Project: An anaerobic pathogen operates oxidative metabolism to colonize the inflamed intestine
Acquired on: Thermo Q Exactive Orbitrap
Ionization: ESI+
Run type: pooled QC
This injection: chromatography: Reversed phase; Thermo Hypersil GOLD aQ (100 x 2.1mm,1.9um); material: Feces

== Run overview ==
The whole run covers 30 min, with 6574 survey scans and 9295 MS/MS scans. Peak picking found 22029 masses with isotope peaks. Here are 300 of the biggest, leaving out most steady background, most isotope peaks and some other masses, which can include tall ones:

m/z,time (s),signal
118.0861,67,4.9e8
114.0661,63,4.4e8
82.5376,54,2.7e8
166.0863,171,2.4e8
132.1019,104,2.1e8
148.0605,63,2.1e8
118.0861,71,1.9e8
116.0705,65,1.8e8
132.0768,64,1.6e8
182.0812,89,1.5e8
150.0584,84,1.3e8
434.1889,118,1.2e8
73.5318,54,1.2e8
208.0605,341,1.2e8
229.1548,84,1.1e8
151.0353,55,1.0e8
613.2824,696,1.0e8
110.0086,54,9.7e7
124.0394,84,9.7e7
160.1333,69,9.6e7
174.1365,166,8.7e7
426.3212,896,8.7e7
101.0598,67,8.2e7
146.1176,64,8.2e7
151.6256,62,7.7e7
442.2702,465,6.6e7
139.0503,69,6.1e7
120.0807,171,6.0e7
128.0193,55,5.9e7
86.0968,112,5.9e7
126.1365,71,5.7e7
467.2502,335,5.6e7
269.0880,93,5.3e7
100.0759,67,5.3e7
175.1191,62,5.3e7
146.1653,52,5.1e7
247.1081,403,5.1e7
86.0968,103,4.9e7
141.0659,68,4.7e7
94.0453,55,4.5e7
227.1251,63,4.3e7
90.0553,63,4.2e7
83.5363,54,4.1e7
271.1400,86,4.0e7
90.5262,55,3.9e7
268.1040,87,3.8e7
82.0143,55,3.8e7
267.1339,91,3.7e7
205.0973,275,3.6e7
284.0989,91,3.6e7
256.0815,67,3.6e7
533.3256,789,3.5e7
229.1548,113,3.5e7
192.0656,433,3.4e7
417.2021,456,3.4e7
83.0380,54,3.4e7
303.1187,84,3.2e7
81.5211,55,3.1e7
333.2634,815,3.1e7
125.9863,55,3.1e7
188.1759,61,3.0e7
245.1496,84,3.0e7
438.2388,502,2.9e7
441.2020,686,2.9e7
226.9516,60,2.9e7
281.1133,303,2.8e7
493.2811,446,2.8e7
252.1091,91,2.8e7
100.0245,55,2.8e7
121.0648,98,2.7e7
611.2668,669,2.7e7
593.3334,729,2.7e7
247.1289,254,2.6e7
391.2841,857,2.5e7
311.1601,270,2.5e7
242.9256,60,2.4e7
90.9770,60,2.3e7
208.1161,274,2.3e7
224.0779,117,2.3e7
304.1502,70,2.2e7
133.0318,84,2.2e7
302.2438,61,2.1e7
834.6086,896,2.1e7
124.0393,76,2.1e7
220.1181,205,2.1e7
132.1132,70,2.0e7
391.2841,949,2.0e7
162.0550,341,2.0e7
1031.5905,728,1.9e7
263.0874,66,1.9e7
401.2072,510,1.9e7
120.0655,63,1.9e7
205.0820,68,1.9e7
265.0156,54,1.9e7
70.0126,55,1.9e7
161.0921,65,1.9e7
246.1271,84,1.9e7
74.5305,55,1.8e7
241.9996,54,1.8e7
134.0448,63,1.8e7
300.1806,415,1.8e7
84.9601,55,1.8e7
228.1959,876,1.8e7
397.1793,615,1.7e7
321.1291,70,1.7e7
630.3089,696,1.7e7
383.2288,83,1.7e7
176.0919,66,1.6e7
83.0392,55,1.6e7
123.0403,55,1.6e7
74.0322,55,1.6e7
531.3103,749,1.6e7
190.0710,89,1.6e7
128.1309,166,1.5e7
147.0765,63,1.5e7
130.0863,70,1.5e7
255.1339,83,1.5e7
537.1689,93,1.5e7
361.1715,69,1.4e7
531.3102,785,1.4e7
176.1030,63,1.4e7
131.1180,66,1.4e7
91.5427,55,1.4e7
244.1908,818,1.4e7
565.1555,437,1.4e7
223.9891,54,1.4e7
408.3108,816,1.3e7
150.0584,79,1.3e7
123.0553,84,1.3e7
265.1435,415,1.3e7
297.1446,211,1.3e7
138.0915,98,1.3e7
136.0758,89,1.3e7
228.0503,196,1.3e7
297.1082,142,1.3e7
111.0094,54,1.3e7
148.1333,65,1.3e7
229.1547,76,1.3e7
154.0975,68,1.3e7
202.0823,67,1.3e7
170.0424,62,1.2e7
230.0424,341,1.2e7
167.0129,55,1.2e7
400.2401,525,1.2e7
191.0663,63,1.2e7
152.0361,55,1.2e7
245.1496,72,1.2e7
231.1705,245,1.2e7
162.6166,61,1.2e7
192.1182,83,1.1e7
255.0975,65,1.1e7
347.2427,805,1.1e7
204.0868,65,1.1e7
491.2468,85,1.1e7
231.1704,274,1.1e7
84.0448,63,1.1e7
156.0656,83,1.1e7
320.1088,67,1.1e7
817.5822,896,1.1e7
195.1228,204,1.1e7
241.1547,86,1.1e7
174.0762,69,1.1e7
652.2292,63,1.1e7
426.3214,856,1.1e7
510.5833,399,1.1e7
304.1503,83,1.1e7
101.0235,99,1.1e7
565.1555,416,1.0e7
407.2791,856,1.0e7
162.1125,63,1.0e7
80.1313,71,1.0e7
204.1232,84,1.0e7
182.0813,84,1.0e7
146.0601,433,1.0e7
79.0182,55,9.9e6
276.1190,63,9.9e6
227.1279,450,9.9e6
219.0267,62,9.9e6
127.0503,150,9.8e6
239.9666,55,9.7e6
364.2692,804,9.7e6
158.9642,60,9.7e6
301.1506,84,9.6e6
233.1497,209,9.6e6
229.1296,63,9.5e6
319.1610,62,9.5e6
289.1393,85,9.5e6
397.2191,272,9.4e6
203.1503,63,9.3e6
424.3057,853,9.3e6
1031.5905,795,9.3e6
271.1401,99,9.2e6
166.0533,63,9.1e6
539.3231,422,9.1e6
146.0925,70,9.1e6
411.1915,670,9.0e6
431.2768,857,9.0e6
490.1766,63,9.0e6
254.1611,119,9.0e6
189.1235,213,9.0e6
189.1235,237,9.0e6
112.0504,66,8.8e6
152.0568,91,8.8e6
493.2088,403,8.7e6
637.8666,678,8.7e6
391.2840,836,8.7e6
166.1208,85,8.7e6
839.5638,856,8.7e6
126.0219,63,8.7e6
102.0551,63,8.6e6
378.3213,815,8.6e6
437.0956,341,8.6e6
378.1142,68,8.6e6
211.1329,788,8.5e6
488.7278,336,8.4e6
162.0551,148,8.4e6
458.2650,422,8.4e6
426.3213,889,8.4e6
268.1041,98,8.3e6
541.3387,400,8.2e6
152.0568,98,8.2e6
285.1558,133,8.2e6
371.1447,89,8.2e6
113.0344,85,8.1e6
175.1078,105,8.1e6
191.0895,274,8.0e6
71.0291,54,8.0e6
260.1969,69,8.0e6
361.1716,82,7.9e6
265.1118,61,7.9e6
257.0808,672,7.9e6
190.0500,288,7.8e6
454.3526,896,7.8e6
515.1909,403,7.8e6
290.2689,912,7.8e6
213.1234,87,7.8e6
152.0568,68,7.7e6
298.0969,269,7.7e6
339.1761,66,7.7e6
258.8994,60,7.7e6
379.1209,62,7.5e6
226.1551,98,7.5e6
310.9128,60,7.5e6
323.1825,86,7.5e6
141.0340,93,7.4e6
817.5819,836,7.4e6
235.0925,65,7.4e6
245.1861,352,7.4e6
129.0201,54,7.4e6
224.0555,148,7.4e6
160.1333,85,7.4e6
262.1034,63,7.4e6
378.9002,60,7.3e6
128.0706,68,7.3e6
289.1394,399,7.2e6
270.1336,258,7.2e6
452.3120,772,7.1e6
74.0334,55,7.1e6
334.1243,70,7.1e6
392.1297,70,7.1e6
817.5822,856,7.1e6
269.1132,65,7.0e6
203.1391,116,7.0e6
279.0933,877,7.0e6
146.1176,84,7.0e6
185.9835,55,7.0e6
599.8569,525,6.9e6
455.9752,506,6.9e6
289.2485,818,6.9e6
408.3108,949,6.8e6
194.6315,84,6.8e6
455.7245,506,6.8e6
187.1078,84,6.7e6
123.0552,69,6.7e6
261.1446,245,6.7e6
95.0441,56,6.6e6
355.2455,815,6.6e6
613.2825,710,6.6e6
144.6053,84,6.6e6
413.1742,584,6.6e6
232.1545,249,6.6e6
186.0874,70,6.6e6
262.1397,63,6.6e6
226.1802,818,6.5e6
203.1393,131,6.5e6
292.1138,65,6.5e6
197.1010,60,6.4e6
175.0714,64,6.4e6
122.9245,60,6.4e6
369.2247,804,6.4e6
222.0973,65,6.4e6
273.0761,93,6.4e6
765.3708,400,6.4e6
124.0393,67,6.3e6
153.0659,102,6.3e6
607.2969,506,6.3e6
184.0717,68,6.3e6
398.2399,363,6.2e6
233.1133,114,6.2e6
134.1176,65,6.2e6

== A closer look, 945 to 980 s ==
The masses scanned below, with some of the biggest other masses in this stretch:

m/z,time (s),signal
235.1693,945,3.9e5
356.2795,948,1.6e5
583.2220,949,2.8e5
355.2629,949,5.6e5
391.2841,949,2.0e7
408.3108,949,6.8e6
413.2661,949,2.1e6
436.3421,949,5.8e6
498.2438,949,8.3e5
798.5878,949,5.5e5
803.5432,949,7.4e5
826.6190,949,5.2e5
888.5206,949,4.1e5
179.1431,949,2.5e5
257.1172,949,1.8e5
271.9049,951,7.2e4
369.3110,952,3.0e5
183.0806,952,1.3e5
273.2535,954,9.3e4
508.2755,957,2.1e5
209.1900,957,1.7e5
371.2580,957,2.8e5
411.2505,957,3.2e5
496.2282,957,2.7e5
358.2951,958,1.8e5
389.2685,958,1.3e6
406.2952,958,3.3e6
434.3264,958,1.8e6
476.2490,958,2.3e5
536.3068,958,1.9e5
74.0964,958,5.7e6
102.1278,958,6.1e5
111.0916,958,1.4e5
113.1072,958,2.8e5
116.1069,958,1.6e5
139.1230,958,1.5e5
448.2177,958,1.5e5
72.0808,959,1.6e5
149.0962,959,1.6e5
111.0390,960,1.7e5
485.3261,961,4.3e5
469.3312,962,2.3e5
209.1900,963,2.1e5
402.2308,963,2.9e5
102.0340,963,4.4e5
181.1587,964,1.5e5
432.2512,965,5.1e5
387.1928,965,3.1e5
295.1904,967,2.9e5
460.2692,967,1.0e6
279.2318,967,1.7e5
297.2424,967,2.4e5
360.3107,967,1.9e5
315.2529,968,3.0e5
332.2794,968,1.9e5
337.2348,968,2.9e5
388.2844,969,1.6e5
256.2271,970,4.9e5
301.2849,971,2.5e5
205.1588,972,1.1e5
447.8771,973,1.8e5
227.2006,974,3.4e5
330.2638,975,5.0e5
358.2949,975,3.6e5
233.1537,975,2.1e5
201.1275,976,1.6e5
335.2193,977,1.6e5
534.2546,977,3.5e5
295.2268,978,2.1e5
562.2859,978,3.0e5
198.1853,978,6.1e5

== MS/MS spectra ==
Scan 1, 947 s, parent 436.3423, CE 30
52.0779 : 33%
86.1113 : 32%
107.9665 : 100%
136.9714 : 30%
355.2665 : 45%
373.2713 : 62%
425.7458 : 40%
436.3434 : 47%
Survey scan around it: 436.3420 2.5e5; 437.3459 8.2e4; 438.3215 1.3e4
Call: Tentative composition C26H46NO4+. A better scan would help confirm this.

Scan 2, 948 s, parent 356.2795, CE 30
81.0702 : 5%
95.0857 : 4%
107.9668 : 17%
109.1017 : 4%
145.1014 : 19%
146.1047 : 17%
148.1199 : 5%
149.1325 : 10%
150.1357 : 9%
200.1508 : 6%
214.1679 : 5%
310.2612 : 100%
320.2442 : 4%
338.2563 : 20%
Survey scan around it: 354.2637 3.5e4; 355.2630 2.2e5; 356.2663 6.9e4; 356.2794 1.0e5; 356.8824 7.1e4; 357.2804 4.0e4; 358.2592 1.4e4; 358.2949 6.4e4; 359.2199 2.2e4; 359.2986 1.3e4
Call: Tentative composition C20H38NO4+. This spectrum alone may not be enough to confirm it. The spectrum may be mixed.

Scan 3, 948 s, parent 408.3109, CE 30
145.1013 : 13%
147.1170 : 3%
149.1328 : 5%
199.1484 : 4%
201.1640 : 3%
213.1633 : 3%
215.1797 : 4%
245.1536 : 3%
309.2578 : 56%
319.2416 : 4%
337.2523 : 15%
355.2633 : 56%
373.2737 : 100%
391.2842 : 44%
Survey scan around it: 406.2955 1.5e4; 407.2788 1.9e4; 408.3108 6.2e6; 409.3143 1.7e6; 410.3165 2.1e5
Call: Tentative: 12-Ketolithocholic acid (C24H38O4, [M+NH4]+), CC(CCC(=O)O)C1CCC2C3CCC4CC(O)CCC4(C)C3CC(=O)C12C, or a close isomer.
Annotated peaks: m/z 391.2842 C24H39O4+ loss of NH3; m/z 373.2737 C24H37O3+ loss of H2O + NH3; m/z 355.2633 C24H35O2+ loss of 2 H2O + NH3; m/z 337.2523 C24H33O+; m/z 309.2578 C23H33+

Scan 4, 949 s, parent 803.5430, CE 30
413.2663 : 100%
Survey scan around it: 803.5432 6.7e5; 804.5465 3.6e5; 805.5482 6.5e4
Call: Comes out with scan 3, and the two masses fit one molecule, C24H38O4, as [M+NH4]+ there and [2M+Na]+ here. The ion is then C48H76NaO8+.
Annotated peaks: m/z 413.2663 C24H38NaO4+

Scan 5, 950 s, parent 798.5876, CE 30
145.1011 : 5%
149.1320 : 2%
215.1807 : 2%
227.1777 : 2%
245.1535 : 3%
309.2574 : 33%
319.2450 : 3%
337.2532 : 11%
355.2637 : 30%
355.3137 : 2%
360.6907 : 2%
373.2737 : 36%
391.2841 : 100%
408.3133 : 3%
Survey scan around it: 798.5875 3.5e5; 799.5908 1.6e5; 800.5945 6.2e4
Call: Elutes with scan 3, and together they fit one molecule, C24H38O4, as [M+NH4]+ there and [2M+NH4]+ here. So this ion is probably C48H80NO8+.
Annotated peaks: m/z 391.2841 C24H39O4+; m/z 373.2737 C24H37O3+; m/z 355.2637 C24H35O2+; m/z 337.2532 C24H33O+; m/z 309.2574 C23H33+; m/z 145.1011 C11H13+

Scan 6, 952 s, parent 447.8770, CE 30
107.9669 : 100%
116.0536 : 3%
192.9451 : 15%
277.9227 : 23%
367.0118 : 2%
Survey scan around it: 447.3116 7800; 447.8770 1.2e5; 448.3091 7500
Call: Probably not a sample metabolite as such: salt cluster ion, N5O15Na6+. Confidence 0.84.

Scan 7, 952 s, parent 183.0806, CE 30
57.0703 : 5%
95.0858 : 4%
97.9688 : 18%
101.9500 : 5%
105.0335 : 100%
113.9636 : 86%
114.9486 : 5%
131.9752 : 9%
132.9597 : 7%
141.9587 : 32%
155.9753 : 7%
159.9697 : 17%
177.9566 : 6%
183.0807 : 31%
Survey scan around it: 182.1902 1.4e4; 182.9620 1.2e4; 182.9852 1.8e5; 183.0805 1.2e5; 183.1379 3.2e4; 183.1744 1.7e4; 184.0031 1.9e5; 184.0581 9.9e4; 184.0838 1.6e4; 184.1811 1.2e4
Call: Likely Benzophenone, O=C(c1ccccc1)c1ccccc1 (C13H10O, [M+H]+). Much of the strong signal is not assigned to this ion. The spectrum may be mixed.

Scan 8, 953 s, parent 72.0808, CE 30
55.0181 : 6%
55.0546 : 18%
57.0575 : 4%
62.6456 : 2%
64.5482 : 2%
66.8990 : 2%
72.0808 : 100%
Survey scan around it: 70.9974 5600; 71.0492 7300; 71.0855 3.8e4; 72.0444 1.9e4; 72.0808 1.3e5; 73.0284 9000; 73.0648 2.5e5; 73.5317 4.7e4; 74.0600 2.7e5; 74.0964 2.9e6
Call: Ion formula C4H10N+; adduct and structure open. Confidence 1.00.
Annotated peaks: m/z 72.0808 C4H10N+ (precursor); m/z 55.0546 C4H7+ loss of NH3

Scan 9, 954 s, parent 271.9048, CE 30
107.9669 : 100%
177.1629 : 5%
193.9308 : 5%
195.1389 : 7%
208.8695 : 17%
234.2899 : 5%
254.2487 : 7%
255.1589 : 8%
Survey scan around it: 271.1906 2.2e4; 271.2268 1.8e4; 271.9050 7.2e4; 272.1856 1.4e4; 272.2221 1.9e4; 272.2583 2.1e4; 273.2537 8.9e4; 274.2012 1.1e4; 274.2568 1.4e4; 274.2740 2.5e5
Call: Reads as inorganic or metal-containing ion. Confidence 0.80.

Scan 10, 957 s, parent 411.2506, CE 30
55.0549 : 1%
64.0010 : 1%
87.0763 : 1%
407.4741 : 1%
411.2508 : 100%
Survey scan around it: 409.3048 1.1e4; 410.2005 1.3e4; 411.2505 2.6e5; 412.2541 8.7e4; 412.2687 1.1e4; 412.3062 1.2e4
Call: Ion formula C24H36NaO4+; adduct and structure open. Another ion of the same compound would help confirm this.

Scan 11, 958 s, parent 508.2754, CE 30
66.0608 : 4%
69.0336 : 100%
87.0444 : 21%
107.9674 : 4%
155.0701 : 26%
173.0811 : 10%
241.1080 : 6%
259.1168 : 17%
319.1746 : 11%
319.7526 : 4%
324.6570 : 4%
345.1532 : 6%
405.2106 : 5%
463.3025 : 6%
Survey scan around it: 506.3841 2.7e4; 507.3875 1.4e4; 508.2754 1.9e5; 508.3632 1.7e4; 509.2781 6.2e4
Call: Ion C23H42NO11+, likely [M+NH4]+ of C23H38O11; structure open. Confidence 0.78. Likely class: Carboxylic acids and derivatives.
Annotated peaks: m/z 319.1746 C15H27O7+; m/z 241.1080 C12H17O5+; m/z 173.0811 C8H13O4+; m/z 155.0701 C8H11O3+; m/z 87.0444 C4H7O2+; m/z 69.0336 C4H5O+
Structure candidates for C23H38O11 [M+NH4]+, most likely first: CC(O)CC(=O)OC(C)CC(=O)OC(C)CC(=O)OC(C)CC(=O)OC(C)CC(=O)OC(C)C (in silico): 17%; something else: 83%

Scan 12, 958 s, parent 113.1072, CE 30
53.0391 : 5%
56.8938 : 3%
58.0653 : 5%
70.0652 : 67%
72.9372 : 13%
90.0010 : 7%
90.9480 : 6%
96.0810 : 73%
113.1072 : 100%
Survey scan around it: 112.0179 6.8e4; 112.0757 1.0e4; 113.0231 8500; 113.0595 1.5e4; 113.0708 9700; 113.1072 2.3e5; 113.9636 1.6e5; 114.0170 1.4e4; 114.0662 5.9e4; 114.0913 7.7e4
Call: Ion formula C6H13N2+; adduct and structure open. Confidence 1.00.
Annotated peaks: m/z 113.1072 C6H13N2+ (precursor); m/z 96.0810 C6H10N+ loss of NH3; m/z 70.0652 C4H8N+ loss of C2H5N; m/z 58.0653 C3H8N+ loss of C3H5N; m/z 53.0391 C4H5+ loss of C2H8N2

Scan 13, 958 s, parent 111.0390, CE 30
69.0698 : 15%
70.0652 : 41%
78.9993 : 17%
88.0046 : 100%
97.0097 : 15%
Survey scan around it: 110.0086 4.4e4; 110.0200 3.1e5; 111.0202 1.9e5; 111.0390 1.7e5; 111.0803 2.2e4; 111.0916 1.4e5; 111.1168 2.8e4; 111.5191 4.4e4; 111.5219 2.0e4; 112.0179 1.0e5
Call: Unassigned. The spectrum may be mixed.

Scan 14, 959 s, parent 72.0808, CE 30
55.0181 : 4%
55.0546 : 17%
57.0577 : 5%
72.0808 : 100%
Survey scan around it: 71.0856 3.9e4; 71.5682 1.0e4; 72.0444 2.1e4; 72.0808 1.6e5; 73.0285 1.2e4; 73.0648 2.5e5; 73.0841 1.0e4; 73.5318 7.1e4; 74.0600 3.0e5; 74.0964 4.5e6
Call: Ion formula C4H10N+; adduct and structure open. Confidence 1.00.
Annotated peaks: m/z 72.0808 C4H10N+ (precursor); m/z 55.0546 C4H7+ loss of NH3

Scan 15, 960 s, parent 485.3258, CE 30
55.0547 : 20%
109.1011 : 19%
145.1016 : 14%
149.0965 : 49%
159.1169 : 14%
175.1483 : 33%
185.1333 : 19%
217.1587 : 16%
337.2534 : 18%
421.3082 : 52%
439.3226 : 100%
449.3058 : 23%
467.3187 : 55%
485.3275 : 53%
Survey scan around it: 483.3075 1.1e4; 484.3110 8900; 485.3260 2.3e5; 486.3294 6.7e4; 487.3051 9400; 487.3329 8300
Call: Ion C30H45O5+, likely [M+H]+ of C30H44O5; structure open. Confidence 0.84.
Annotated peaks: m/z 485.3275 C30H45O5+ (precursor); m/z 449.3058 C30H41O3+ loss of 2 H2O; m/z 337.2534 C24H33O+; m/z 217.1587 C15H21O+; m/z 185.1333 C14H17+; m/z 175.1483 C13H19+; m/z 159.1169 C12H15+; m/z 149.0965 C10H13O+; m/z 145.1016 C11H13+; m/z 109.1011 C8H13+; m/z 55.0547 C4H7+

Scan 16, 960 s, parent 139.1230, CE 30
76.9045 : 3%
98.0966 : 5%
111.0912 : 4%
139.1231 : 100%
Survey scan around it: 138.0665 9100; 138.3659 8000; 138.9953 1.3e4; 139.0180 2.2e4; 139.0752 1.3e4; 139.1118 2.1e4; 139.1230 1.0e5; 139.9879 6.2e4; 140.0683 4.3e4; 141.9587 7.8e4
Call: Ion formula C8H15N2+; adduct and structure open. Confidence 0.98.
Annotated peaks: m/z 139.1231 C8H15N2+ (precursor); m/z 111.0912 C6H11N2+ loss of C2H4; m/z 98.0966 C6H12N+ loss of C2H3N

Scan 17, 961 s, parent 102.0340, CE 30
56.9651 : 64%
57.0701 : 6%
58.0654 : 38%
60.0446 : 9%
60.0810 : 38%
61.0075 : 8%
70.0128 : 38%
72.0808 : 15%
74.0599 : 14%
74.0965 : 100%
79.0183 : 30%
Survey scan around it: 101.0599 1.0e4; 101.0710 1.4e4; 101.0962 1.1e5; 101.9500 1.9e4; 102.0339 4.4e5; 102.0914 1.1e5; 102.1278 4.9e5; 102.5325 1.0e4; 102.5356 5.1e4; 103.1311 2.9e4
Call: No confident match or formula. The spectrum may be mixed.

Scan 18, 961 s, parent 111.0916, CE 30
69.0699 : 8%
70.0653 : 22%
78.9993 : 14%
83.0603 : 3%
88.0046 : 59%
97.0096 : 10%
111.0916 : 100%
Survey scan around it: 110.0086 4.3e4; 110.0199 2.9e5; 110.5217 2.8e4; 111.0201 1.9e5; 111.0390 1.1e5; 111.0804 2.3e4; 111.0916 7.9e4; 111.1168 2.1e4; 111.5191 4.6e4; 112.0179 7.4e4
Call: Tentative composition C6H11N2+. The spectrum may be mixed.

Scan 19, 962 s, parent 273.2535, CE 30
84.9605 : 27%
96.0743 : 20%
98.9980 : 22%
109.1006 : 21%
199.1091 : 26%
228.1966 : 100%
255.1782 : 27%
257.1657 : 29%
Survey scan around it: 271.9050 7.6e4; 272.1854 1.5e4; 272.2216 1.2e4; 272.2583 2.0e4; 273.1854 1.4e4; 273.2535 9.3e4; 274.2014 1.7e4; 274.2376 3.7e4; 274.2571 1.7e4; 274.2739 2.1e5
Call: Ion formula C15H33N2O2+; adduct and structure open. Another ion of the same compound would help confirm this.

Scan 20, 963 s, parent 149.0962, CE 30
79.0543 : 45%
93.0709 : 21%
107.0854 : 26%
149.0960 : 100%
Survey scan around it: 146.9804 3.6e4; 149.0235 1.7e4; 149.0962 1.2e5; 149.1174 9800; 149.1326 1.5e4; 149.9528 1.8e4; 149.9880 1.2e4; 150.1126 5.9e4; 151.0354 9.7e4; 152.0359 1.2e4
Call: Ion formula C10H13O+; adduct and structure open. Confidence 0.98.
Annotated peaks: m/z 149.0960 C10H13O+ (precursor); m/z 107.0854 C8H11+ loss of C2H2O; m/z 93.0709 C7H9+ loss of C3H4O; m/z 79.0543 C6H7+ loss of C4H6O
Structure candidates for C10H12O [M+H]+, most likely first: 4'-Ethylacetophenone, CCc1ccc(C(C)=O)cc1: 27%; 3,4,4a,8a-tetrahydro-1H-naphthalen-2-one, O=C1CCC2C=CC=CC2C1: 12%; 5-methylnona-1,4,6,8-tetraen-3-one, C=CC=CC(C)=CC(=O)C=C: 12%; 3-ethylacetophenone, CCc1cccc(C(C)=O)c1: 5%; something else: 44%

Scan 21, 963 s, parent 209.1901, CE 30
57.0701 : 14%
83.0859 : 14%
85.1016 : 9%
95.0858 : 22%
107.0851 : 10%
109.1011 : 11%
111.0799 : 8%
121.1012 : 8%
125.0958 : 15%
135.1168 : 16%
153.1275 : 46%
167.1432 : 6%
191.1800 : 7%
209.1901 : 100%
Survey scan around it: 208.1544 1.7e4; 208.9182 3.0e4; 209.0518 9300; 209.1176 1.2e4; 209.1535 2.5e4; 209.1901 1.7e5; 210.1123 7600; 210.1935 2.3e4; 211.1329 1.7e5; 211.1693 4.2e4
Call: Ion formula C14H25O+; adduct and structure open. Confidence 1.00.
Annotated peaks: m/z 209.1901 C14H25O+ (precursor); m/z 191.1800 C14H23+ loss of H2O; m/z 167.1432 C11H19O+ loss of C3H6; m/z 153.1275 C10H17O+ loss of C4H8; m/z 135.1168 C10H15+ loss of C4H10O; m/z 125.0958 C8H13O+ loss of C6H12; m/z 121.1012 C9H13+ loss of C5H12O; m/z 111.0799 C7H11O+ loss of C7H14; m/z 109.1011 C8H13+; m/z 107.0851 C8H11+; m/z 95.0858 C7H11+; m/z 85.1016 C6H13+; m/z 83.0859 C6H11+; m/z 57.0701 C4H9+

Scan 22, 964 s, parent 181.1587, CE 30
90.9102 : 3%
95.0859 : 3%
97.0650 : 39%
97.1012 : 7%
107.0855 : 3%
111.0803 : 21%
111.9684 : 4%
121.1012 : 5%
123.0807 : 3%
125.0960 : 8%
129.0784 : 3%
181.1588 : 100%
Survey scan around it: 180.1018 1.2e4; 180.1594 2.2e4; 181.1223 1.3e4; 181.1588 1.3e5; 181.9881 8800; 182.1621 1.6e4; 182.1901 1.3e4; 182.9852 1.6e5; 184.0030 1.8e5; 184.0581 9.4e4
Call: Ion C12H21O+, likely [M+H]+ of C12H20O; structure open. Confidence 0.89.
Annotated peaks: m/z 181.1588 C12H21O+ (precursor); m/z 125.0960 C8H13O+ loss of C4H8; m/z 123.0807 C8H11O+ loss of C4H10; m/z 121.1012 C9H13+ loss of C3H8O; m/z 111.0803 C7H11O+ loss of C5H10; m/z 107.0855 C8H11+ loss of C4H10O; m/z 97.1012 C7H13+ loss of C5H8O; m/z 97.0650 C6H9O+ loss of C6H12; m/z 95.0859 C7H11+ loss of C5H10O

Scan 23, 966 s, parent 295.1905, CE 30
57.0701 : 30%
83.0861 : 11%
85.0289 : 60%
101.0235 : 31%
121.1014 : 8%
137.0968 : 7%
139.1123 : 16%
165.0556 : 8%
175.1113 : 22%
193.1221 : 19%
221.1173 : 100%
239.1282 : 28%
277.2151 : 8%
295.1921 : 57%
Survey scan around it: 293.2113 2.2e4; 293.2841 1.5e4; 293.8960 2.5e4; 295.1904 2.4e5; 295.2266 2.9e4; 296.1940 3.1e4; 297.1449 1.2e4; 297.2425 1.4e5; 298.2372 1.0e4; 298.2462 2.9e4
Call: Ion C17H27O4+, likely [M+H]+ of C17H26O4; structure open. Confidence 0.87.
Annotated peaks: m/z 295.1921 C17H27O4+ (precursor); m/z 239.1282 C13H19O4+ loss of C4H8; m/z 221.1173 C13H17O3+ loss of C4H10O; m/z 193.1221 C12H17O2+; m/z 175.1113 C12H15O+; m/z 165.0556 C9H9O3+; m/z 139.1123 C9H15O+; m/z 137.0968 C9H13O+; m/z 121.1014 C9H13+; m/z 101.0235 C4H5O3+; m/z 85.0289 C4H5O2+; m/z 83.0861 C6H11+; m/z 57.0701 C4H9+

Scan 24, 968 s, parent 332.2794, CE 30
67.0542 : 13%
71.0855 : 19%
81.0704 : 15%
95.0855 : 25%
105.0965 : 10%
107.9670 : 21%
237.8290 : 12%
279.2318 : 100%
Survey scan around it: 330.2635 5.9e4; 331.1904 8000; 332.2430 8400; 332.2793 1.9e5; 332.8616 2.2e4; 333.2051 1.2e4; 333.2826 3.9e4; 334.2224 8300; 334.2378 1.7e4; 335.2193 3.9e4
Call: Tentative composition C18H38NO4+. Confidence 0.82.
Annotated peaks: m/z 279.2318 C18H31O2+ loss of 2 H2O + NH3; m/z 95.0855 C7H11+; m/z 81.0704 C6H9+; m/z 71.0855 C5H11+; m/z 67.0542 C5H7+

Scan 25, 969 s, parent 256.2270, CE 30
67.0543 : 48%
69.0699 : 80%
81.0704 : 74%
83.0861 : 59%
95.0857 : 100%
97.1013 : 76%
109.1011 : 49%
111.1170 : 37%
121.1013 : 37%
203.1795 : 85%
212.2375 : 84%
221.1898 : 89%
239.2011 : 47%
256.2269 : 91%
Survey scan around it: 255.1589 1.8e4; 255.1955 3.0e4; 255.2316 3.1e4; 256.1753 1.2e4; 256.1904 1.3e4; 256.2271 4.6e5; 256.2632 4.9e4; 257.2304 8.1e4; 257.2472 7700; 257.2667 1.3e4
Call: Ion formula C15H30NO2+; adduct and structure open. Confidence 0.99.
Annotated peaks: m/z 256.2269 C15H30NO2+ (precursor); m/z 239.2011 C15H27O2+ loss of NH3; m/z 221.1898 C15H25O+ loss of H2O + NH3; m/z 212.2375 C14H30N+ loss of CO2; m/z 203.1795 C15H23+ loss of 2 H2O + NH3; m/z 121.1013 C9H13+; m/z 111.1170 C8H15+; m/z 109.1011 C8H13+; m/z 97.1013 C7H13+; m/z 95.0857 C7H11+; m/z 83.0861 C6H11+; m/z 81.0704 C6H9+; m/z 69.0699 C5H9+; m/z 67.0543 C5H7+

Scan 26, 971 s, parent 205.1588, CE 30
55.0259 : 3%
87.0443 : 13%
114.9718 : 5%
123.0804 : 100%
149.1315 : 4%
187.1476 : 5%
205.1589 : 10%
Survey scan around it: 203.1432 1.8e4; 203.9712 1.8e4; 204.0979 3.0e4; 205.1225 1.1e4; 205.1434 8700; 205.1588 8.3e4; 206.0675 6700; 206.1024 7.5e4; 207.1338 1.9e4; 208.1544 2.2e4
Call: Ion formula C14H21O+; adduct and structure open. Confidence 0.95.
Annotated peaks: m/z 205.1589 C14H21O+ (precursor); m/z 187.1476 C14H19+ loss of H2O; m/z 123.0804 C8H11O+ loss of C6H10

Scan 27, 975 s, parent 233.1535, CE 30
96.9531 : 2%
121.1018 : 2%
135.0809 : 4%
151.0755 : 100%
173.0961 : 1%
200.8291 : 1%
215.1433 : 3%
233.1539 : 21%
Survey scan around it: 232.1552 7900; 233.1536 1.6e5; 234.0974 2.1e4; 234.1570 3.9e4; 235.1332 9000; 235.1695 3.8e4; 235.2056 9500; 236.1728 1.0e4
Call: Ion formula C15H21O2+; adduct and structure open. Confidence 1.00.
Annotated peaks: m/z 233.1539 C15H21O2+ (precursor); m/z 151.0755 C9H11O2+ loss of C6H10

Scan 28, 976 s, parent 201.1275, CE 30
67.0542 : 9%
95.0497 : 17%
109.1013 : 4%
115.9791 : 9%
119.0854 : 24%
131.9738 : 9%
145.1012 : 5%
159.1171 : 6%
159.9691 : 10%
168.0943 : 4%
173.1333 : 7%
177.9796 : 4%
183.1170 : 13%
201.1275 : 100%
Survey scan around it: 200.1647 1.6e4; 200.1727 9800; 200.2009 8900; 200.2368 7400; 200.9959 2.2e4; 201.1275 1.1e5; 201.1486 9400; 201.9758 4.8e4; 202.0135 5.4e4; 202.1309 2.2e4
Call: Ion formula C14H17O+; adduct and structure open. Confidence 0.97. Likely class: Benzene and substituted derivatives.
Annotated peaks: m/z 201.1275 C14H17O+ (precursor); m/z 183.1170 C14H15+ loss of H2O; m/z 173.1333 C13H17+ loss of CO; m/z 168.0943 C13H12+•; m/z 159.1171 C12H15+ loss of C2H2O; m/z 145.1012 C11H13+ loss of C3H4O; m/z 119.0854 C9H11+ loss of C5H6O; m/z 109.1013 C8H13+ loss of C6H4O; m/z 95.0497 C6H7O+; m/z 67.0542 C5H7+

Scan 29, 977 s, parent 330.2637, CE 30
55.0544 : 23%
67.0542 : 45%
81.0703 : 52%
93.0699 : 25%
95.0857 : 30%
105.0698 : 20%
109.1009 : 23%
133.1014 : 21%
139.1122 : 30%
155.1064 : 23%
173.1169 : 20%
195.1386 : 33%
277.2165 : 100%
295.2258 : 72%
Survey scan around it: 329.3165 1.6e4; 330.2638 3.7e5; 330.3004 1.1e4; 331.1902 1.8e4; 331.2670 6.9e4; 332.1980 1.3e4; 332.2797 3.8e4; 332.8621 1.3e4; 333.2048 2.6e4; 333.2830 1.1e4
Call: Ion C18H36NO4+, likely [M+NH4]+ of C18H32O4; structure open. Confidence 0.96.
Annotated peaks: m/z 277.2165 C18H29O2+ loss of 2 H2O + NH3; m/z 173.1169 C9H17O3+; m/z 155.1064 C9H15O2+; m/z 139.1122 C9H15O+; m/z 133.1014 C10H13+; m/z 109.1009 C8H13+; m/z 105.0698 C8H9+; m/z 95.0857 C7H11+; m/z 93.0699 C7H9+; m/z 81.0703 C6H9+; m/z 67.0542 C5H7+; m/z 55.0544 C4H7+

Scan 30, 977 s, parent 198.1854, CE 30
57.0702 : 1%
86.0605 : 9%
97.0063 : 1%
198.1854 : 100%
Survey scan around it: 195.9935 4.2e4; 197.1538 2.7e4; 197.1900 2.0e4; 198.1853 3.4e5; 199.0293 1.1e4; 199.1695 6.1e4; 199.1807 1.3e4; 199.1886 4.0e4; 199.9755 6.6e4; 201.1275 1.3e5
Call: Ion formula C12H24NO+; adduct and structure open. Confidence 0.98.
Annotated peaks: m/z 198.1854 C12H24NO+ (precursor); m/z 86.0605 C4H8NO+; m/z 57.0702 C4H9+

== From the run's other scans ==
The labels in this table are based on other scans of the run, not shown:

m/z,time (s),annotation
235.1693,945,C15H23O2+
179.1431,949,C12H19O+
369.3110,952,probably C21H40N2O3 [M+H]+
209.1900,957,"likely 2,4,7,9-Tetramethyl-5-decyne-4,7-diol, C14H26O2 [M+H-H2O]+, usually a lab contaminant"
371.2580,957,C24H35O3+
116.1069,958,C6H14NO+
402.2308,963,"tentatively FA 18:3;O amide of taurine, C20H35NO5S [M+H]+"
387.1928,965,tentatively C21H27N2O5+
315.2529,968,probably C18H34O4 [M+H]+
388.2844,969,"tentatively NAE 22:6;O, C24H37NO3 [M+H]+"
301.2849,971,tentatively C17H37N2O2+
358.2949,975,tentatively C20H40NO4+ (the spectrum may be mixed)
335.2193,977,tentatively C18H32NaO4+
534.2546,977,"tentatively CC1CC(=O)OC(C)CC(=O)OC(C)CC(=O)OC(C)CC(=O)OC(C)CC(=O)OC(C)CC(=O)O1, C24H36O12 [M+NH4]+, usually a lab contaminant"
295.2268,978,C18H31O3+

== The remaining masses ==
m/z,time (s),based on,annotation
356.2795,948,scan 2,tentatively C20H38NO4+ (the spectrum may be mixed)
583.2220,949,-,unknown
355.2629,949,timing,probably [M+H-2H2O]+ of the molecule that gives 408.3108 (tentatively 12-Ketolithocholic acid or an isomer)
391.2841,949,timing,probably [M+H]+ of the molecule that gives 408.3108 (tentatively 12-Ketolithocholic acid or an isomer)
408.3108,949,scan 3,"tentatively 12-Ketolithocholic acid or an isomer, C24H38O4 [M+NH4]+"
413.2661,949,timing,probably [M+Na]+ of the molecule that gives 408.3108 (tentatively 12-Ketolithocholic acid or an isomer)
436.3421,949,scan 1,tentatively C26H46NO4+
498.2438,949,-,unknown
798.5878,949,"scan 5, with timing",probably [2M+NH4]+ of the molecule that gives 408.3108 (tentatively 12-Ketolithocholic acid or an isomer)
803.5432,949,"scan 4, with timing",probably [2M+Na]+ of the molecule that gives 408.3108 (tentatively 12-Ketolithocholic acid or an isomer)
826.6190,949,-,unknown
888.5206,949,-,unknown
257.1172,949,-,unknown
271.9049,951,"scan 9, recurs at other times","probably an inorganic or metal-containing ion (perhaps background, or a peak's tail)"
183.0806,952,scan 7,"likely Benzophenone, C13H10O [M+H]+ (the spectrum may be mixed), usually a lab contaminant"
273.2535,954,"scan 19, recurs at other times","probably C15H33N2O2+ (perhaps background, or a peak's tail)"
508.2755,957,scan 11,probably C23H38O11 [M+NH4]+
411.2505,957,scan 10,"probably C24H36NaO4+, which with 389.2685 and 406.2952 fits [M+Na]+ of C24H36O4"
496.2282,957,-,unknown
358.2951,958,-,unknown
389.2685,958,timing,probably [M+H]+ of the molecule that gives 411.2505 (C24H36O4)
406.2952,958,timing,probably [M+NH4]+ of the molecule that gives 411.2505 (C24H36O4)
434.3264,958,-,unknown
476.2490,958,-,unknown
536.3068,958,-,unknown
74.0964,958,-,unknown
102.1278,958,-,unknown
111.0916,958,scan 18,tentatively C6H11N2+ (the spectrum may be mixed)
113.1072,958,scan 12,C6H13N2+
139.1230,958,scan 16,C8H15N2+
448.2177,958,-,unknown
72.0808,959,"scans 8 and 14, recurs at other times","C4H10N+ (perhaps background, or a peak's tail)"
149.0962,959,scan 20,C10H13O+
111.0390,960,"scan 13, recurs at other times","unknown (perhaps background, or a peak's tail)"
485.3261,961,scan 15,probably C30H44O5 [M+H]+
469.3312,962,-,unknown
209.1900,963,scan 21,C14H25O+
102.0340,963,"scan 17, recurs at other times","unknown (perhaps background, or a peak's tail)"
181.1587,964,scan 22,probably C12H20O [M+H]+
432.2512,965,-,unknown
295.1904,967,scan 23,probably C17H26O4 [M+H]+
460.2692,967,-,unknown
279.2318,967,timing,probably [M+H-2H2O]+ of the molecule that gives 315.2529 (C18H34O4)
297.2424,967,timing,probably [M+H-H2O]+ of the molecule that gives 315.2529 (C18H34O4)
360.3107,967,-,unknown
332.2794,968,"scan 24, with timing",probably [M+NH4]+ of the molecule that gives 315.2529 (C18H34O4)
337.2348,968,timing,probably [M+Na]+ of the molecule that gives 315.2529 (C18H34O4)
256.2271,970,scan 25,C15H30NO2+
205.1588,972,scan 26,C14H21O+
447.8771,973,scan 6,probably a salt cluster ion
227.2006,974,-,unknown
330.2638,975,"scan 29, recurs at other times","probably C18H32O4 [M+NH4]+ (perhaps background, or a peak's tail)"
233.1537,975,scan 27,C15H21O2+
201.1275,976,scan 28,C14H17O+
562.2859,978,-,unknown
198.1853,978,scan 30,C12H24NO+

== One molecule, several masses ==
- At 949 s, 6 masses probably come from one molecule, tentatively 12-Ketolithocholic acid or an isomer (C24H38O4): 408.3108 [M+NH4]+, 391.2841 [M+H]+, 413.2661 [M+Na]+, 355.2629 [M+H-2H2O]+, 803.5432 [2M+Na]+ and 798.5878 [2M+NH4]+.
- At 957 s, 3 masses probably come from one molecule, C24H36O4: 411.2505 [M+Na]+, 389.2685 [M+H]+ and 406.2952 [M+NH4]+.
- At 968 s, 5 masses probably come from one molecule, C18H34O4: 315.2529 [M+H]+, 337.2348 [M+Na]+, 332.2794 [M+NH4]+, 297.2424 [M+H-H2O]+ and 279.2318 [M+H-2H2O]+.